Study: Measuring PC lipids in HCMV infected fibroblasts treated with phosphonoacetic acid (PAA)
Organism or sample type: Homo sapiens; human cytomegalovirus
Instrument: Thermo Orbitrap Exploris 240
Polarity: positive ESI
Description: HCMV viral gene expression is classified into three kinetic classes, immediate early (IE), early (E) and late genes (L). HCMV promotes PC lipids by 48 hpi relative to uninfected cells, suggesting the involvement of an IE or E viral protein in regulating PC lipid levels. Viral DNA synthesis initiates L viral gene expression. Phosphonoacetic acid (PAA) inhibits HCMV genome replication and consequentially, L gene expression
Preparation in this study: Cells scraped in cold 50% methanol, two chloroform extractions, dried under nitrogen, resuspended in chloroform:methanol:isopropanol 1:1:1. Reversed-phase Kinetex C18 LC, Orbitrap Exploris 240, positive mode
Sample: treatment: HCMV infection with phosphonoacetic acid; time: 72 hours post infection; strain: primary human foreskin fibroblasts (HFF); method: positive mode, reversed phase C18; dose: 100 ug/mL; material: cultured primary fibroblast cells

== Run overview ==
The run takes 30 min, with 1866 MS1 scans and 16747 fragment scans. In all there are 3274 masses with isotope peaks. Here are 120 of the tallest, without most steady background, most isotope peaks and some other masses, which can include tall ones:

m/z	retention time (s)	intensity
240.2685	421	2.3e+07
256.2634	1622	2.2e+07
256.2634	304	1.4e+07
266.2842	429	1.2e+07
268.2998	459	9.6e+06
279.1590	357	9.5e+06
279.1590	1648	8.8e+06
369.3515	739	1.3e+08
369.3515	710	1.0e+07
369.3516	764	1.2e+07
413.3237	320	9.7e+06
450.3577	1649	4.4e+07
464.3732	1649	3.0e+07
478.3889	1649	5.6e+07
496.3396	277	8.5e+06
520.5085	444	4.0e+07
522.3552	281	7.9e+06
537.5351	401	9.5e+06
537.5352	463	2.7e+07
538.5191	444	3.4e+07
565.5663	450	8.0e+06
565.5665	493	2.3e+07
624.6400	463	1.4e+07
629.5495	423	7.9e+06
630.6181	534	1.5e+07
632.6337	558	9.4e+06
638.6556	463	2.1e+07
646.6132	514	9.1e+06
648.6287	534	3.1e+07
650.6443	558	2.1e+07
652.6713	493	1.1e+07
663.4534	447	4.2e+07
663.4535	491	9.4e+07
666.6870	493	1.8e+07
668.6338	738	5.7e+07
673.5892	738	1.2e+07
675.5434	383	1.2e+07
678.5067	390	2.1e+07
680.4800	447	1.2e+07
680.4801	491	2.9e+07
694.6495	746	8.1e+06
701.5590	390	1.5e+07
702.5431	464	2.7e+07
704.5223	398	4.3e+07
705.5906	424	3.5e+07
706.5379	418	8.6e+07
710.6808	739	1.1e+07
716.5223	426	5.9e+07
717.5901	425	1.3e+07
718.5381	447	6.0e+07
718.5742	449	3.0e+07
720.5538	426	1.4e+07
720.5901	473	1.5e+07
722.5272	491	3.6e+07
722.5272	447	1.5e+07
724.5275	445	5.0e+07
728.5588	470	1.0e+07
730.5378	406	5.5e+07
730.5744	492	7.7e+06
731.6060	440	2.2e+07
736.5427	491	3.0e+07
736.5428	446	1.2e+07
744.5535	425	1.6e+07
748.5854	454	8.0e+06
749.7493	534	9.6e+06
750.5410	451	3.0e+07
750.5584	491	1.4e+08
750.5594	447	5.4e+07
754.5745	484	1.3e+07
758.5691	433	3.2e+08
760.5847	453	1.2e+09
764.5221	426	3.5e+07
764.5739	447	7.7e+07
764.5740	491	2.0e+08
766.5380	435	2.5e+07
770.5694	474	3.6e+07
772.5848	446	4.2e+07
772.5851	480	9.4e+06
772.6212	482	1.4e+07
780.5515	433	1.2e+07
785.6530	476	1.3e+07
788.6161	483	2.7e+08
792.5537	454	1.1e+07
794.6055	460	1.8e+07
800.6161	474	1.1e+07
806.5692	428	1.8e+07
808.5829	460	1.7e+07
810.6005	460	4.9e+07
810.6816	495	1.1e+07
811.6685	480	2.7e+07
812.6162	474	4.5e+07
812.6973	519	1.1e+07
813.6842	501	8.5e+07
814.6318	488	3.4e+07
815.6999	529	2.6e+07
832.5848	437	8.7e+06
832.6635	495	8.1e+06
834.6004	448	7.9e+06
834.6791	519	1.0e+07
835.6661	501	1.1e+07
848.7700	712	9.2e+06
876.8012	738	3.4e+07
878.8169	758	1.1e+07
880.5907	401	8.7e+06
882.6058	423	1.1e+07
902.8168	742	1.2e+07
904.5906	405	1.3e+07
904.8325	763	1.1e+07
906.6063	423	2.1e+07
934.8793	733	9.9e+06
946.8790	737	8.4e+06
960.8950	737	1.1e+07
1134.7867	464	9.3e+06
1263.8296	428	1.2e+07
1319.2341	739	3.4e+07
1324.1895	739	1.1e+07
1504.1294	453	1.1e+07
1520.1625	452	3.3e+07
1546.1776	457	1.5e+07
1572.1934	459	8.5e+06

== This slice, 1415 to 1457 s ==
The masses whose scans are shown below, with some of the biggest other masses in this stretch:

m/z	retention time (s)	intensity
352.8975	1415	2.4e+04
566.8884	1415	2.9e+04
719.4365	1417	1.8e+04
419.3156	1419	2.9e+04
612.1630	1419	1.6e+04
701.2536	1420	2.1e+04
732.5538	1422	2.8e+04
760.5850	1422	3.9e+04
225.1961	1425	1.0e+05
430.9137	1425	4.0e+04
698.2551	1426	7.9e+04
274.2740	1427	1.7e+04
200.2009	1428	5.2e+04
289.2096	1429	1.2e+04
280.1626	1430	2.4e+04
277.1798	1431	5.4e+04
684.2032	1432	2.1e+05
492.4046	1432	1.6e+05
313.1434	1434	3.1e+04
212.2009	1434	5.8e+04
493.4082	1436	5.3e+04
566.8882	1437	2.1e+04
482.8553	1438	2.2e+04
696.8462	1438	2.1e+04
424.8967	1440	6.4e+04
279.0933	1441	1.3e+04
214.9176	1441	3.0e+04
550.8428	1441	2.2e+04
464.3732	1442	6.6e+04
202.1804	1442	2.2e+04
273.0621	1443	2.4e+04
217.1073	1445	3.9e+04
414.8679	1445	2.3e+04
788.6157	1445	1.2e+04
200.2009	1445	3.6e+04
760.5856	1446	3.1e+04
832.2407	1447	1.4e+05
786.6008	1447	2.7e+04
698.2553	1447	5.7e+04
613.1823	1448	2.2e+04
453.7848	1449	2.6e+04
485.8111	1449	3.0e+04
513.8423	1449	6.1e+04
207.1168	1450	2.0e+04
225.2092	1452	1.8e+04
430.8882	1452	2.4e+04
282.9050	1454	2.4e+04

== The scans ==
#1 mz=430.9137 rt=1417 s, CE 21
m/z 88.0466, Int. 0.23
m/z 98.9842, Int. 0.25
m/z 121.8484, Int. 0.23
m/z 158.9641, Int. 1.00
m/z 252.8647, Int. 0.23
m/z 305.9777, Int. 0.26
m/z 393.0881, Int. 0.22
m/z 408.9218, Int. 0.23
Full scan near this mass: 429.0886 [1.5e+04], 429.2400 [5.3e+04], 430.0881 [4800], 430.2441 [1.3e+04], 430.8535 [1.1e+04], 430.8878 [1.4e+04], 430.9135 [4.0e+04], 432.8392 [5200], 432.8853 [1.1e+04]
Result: Reads as salt cluster ion. Estimated probability 0.65.

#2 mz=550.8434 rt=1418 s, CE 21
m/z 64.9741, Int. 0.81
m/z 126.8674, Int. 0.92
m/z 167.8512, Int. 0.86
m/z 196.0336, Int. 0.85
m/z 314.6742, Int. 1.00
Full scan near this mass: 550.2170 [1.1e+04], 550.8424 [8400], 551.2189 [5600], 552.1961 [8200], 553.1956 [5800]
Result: Reads as inorganic or metal-containing ion. Estimated probability 0.65. The spectrum may be mixed.

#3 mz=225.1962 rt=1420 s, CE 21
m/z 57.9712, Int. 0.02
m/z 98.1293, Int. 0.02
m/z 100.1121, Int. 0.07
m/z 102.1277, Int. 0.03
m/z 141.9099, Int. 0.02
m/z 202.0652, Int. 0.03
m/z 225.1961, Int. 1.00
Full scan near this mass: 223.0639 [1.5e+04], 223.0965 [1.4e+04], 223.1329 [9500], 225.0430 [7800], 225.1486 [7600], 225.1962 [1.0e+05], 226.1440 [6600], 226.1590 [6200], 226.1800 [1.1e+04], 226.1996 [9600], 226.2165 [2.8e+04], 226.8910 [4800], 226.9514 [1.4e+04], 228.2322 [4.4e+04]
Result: Tentatively Dicyclohexylurea, O=C(NC1CCCCC1)NC1CCCCC1 (C13H24N2O, [M+H]+). Estimated probability 0.52.
Peak assignments: 225.1961 C13H25N2O+ (precursor) | 102.1277 C6H16N+ | 100.1121 C6H14N+
Possible structures for C13H24N2O [M+H]+ (probability): 52% Dicyclohexylurea, O=C(NC1CCCCC1)NC1CCCCC1 | 48% none of these

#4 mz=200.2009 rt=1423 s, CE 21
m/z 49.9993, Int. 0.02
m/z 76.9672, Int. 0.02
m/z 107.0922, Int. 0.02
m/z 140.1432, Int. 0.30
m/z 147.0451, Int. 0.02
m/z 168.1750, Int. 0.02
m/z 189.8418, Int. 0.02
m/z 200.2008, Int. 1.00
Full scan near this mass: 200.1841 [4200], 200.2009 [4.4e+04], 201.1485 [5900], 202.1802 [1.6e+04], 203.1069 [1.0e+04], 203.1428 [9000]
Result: Likely formula C12H25NO ([M+H]+, ion C12H26NO+). Estimated probability 0.91.
Peak assignments: 200.2008 C12H26NO+ (precursor) | 168.1750 C11H22N+ (loss of CH4O) | 140.1432 C9H18N+ (loss of C3H8O)

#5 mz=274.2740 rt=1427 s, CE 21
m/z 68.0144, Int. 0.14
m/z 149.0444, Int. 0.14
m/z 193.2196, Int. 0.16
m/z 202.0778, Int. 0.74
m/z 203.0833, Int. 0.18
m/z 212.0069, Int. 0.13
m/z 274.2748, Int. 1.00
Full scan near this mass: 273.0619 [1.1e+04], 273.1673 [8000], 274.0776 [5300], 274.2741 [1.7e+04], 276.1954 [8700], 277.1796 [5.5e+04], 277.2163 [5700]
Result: Ion formula probably C16H36NO2+.

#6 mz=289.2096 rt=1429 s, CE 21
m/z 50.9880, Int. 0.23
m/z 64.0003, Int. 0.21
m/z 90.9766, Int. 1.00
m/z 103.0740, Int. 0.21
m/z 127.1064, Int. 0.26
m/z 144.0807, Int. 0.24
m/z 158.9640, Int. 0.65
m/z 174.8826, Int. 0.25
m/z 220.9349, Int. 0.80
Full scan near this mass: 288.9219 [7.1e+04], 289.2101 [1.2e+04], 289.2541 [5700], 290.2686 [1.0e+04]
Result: Reads as inorganic or metal-containing ion. Estimated probability 0.80. The spectrum may be mixed.

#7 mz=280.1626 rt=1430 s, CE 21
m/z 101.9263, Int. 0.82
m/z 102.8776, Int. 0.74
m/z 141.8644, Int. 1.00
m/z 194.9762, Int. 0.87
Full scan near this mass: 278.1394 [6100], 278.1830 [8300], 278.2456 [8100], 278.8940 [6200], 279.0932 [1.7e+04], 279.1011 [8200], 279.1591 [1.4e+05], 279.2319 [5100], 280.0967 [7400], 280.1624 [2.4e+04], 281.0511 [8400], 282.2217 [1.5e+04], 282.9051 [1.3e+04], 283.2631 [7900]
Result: The ion is C16H23O4+. The selected precursor is its M+1 isotope peak.

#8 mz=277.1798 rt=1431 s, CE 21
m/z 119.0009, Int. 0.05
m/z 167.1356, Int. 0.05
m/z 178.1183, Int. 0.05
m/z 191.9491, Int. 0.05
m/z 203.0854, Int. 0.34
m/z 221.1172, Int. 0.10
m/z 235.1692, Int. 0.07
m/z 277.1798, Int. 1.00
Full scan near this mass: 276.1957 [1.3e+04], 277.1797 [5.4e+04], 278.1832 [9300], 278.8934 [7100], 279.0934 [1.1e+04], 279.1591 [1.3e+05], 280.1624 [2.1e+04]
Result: Ion formula probably C17H25O3+.

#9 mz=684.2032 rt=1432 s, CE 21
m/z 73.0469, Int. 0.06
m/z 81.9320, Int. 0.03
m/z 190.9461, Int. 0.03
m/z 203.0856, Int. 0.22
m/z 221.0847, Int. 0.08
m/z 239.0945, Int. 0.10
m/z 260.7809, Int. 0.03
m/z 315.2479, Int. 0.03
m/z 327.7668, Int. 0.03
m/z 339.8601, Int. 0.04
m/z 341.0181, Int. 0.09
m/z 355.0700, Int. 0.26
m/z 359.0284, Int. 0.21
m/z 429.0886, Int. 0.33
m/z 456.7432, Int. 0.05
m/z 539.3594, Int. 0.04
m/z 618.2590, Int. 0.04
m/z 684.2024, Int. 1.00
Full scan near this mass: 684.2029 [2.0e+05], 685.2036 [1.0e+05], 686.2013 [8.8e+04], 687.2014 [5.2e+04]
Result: Reads as siloxane background ion. Estimated probability 0.95.

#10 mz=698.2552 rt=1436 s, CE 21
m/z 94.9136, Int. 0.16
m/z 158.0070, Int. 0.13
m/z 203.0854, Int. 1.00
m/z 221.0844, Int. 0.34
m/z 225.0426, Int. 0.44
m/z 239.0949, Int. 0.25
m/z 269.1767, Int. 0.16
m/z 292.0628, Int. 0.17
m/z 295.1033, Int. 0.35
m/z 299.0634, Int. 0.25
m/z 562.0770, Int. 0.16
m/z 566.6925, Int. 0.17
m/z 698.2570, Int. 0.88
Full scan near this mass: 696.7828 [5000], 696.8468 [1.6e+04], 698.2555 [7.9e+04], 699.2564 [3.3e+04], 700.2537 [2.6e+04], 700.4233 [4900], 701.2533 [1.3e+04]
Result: Reads as siloxane background ion. A better scan would help confirm this. Estimated probability 0.93.

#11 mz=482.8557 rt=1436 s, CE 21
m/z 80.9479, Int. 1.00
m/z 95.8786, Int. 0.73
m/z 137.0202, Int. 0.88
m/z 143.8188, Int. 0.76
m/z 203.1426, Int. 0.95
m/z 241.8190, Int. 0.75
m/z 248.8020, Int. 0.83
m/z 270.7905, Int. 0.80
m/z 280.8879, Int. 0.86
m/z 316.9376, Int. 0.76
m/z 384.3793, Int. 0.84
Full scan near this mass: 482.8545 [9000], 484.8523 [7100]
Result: Reads as inorganic or metal-containing ion. Estimated probability 0.65.

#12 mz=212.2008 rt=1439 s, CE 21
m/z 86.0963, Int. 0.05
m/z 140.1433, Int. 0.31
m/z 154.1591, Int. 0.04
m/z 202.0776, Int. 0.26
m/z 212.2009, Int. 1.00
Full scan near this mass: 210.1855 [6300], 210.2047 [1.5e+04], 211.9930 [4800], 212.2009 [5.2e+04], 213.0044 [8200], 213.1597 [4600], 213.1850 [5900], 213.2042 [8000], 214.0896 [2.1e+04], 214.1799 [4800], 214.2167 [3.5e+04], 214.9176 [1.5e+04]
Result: The ion is C13H26NO+. Estimated probability 0.98.
Peak assignments: 212.2009 C13H26NO+ (precursor) | 154.1591 C10H20N+ (loss of C3H6O) | 140.1433 C9H18N+ (loss of C4H8O) | 86.0963 C5H12N+

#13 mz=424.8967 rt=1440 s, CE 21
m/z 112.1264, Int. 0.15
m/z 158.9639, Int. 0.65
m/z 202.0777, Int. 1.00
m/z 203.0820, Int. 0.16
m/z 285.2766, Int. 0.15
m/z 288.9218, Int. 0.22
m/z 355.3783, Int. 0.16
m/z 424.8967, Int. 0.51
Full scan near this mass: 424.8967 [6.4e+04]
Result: Reads as inorganic or metal-containing ion. A better scan would help confirm this. Estimated probability 0.78.

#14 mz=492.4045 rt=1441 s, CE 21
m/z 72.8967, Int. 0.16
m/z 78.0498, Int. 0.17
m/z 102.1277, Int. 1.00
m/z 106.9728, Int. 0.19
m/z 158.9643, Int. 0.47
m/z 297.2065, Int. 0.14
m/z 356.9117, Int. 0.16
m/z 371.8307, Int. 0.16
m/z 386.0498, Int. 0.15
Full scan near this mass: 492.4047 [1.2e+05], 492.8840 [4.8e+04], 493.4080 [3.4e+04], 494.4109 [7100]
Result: Ion formula probably C30H54NO4+. Some main peaks are unassigned, so the spectrum may be mixed.

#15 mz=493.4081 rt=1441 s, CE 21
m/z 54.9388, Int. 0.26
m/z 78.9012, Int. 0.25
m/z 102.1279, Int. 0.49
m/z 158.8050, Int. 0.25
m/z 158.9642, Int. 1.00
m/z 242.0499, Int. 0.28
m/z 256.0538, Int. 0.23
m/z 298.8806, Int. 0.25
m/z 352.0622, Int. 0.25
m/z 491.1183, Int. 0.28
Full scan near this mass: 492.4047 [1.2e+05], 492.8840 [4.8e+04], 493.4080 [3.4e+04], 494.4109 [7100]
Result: Ion formula probably C30H54NO4+. The selected precursor is its M+1 isotope peak. The spectrum may be mixed.

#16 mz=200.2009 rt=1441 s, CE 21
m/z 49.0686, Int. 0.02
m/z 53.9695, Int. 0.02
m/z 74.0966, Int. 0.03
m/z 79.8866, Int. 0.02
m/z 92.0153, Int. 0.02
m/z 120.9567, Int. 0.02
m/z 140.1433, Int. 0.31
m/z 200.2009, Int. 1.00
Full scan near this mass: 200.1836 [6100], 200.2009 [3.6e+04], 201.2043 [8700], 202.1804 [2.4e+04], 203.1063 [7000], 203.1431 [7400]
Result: The ion is C12H26NO+. Estimated probability 0.96.
Peak assignments: 200.2009 C12H26NO+ (precursor) | 140.1433 C9H18N+ (loss of C3H8O) | 74.0966 C4H12N+

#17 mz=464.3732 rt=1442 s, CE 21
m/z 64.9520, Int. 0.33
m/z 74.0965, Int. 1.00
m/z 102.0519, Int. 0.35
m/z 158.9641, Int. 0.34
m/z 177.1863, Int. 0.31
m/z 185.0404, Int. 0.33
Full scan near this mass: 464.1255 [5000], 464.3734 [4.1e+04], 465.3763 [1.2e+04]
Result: Ion formula probably C28H50NO4+.

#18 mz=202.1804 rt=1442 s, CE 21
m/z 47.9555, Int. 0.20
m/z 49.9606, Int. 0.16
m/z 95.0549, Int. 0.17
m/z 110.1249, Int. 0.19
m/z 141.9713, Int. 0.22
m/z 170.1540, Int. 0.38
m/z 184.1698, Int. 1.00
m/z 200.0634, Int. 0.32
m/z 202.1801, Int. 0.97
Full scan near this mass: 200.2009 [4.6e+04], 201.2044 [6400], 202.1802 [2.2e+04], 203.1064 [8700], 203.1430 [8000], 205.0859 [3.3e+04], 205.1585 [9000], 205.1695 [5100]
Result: Likely formula C11H23NO2 ([M+H]+, ion C11H24NO2+). A better scan would help confirm this. Estimated probability 0.83.
Peak assignments: 202.1801 C11H24NO2+ (precursor) | 184.1698 C11H22NO+ (loss of H2O) | 170.1540 C10H20NO+ (loss of CH4O)
Possible structures for C11H23NO2 [M+H]+ (probability): 26% 11-aminoundecanoicacid, NCCCCCCCCCCC(=O)O | 74% none of these

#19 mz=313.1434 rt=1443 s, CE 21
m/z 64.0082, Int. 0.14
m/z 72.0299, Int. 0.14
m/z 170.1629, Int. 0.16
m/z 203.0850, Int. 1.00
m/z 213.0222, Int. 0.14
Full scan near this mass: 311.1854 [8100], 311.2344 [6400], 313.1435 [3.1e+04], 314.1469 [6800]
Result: Ion formula probably C19H21O4+. Estimated probability 0.89.
Peak assignments: 203.0850 C16H11+

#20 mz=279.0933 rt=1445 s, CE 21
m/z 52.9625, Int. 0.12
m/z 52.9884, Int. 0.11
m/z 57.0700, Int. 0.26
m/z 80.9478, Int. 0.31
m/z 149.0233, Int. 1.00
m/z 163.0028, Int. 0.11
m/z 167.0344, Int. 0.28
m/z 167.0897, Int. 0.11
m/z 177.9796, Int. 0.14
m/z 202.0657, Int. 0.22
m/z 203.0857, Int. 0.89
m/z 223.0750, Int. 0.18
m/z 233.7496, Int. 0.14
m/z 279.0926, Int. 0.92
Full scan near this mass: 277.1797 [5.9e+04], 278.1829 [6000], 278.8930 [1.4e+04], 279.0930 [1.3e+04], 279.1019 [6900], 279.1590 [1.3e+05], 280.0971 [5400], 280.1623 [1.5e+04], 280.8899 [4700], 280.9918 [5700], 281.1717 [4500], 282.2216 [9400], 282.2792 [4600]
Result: Ion formula probably C18H16OP+. This spectrum alone may not be enough to confirm it. Some main peaks are unassigned, so the spectrum may be mixed. The spectrum may be mixed.

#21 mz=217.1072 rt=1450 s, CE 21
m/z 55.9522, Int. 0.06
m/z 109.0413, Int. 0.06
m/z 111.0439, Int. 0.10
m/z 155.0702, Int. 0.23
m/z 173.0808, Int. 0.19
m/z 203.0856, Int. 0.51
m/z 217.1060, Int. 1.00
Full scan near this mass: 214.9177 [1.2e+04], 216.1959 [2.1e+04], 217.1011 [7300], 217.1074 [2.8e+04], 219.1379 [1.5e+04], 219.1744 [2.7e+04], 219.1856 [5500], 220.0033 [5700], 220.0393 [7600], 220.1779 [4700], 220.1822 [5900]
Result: Ion formula probably C10H17O5+. This spectrum alone may not be enough to confirm it.

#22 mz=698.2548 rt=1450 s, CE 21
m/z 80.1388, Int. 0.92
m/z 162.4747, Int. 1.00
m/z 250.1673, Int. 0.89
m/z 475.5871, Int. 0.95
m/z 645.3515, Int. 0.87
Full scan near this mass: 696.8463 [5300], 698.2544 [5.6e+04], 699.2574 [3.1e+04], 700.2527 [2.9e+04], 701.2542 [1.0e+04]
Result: Reads as siloxane background ion. A better scan would help confirm this. Estimated probability 0.93.

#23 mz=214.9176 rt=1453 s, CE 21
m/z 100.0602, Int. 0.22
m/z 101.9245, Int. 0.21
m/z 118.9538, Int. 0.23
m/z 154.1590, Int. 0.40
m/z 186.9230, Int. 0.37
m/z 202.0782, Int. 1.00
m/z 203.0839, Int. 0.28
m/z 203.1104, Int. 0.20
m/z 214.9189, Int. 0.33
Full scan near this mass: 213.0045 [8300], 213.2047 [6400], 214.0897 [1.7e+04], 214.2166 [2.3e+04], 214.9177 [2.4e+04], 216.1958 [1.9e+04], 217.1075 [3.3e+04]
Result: Precursor loses CO to 186.9230. No formula scored well. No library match.

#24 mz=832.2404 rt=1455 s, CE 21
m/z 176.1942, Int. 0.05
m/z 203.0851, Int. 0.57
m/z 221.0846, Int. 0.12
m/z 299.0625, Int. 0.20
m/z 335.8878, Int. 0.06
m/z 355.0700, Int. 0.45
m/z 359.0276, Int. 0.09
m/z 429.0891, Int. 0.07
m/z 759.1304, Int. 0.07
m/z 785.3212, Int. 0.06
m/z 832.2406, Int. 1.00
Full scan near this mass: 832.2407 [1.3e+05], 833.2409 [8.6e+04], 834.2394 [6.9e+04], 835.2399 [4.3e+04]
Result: Reads as siloxane background ion. Estimated probability 0.95.

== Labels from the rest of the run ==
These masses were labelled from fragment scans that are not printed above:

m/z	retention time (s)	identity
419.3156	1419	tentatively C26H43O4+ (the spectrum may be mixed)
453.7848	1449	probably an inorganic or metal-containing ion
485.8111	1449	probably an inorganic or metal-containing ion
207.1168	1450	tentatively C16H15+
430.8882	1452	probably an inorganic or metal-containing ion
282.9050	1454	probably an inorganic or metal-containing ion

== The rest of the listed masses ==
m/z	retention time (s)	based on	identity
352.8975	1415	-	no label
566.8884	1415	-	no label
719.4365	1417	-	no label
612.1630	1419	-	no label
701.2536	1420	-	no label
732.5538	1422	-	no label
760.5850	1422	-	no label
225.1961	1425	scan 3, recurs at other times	tentatively Dicyclohexylurea, C13H24N2O [M+H]+, usually a lab contaminant (perhaps background, or a peak's tail)
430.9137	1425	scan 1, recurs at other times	probably a salt cluster ion (perhaps background, or a peak's tail)
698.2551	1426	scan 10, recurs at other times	probably a siloxane background ion (perhaps background, or a peak's tail)
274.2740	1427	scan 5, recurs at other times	tentatively C16H36NO2+ (perhaps background, or a peak's tail)
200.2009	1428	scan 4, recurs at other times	probably C12H25NO [M+H]+ (perhaps background, or a peak's tail)
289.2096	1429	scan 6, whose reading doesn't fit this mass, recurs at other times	no label (perhaps background, or a peak's tail)
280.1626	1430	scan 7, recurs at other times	perhaps an isotope peak of C16H23O4+ (perhaps background, or a peak's tail)
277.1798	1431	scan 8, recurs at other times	tentatively C17H25O3+ (perhaps background, or a peak's tail)
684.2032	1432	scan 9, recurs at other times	probably a siloxane background ion (perhaps background, or a peak's tail)
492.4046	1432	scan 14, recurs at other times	tentatively C30H54NO4+ (the spectrum may be mixed) (perhaps background, or a peak's tail)
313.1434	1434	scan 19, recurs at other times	tentatively C19H21O4+ (perhaps background, or a peak's tail)
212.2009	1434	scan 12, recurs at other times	C13H26NO+ (perhaps background, or a peak's tail)
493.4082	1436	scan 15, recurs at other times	perhaps an isotope peak of C30H54NO4+ (perhaps background, or a peak's tail)
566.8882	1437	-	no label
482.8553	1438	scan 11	probably an inorganic or metal-containing ion
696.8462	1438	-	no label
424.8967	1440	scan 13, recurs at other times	probably an inorganic or metal-containing ion (perhaps background, or a peak's tail)
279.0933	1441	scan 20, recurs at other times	tentatively C18H16OP+ (the spectrum may be mixed) (perhaps background, or a peak's tail)
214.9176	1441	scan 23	no label
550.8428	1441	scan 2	probably an inorganic or metal-containing ion
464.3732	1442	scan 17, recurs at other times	tentatively C28H50NO4+ (perhaps background, or a peak's tail)
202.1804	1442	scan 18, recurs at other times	probably C11H23NO2 [M+H]+ (perhaps background, or a peak's tail)
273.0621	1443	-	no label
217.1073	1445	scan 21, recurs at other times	tentatively C10H17O5+ (perhaps background, or a peak's tail)
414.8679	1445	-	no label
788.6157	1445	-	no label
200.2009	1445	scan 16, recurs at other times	C12H26NO+ (perhaps background, or a peak's tail)
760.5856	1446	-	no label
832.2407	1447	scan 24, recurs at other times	probably a siloxane background ion (perhaps background, or a peak's tail)
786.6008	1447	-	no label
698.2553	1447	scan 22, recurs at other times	probably a siloxane background ion (perhaps background, or a peak's tail)
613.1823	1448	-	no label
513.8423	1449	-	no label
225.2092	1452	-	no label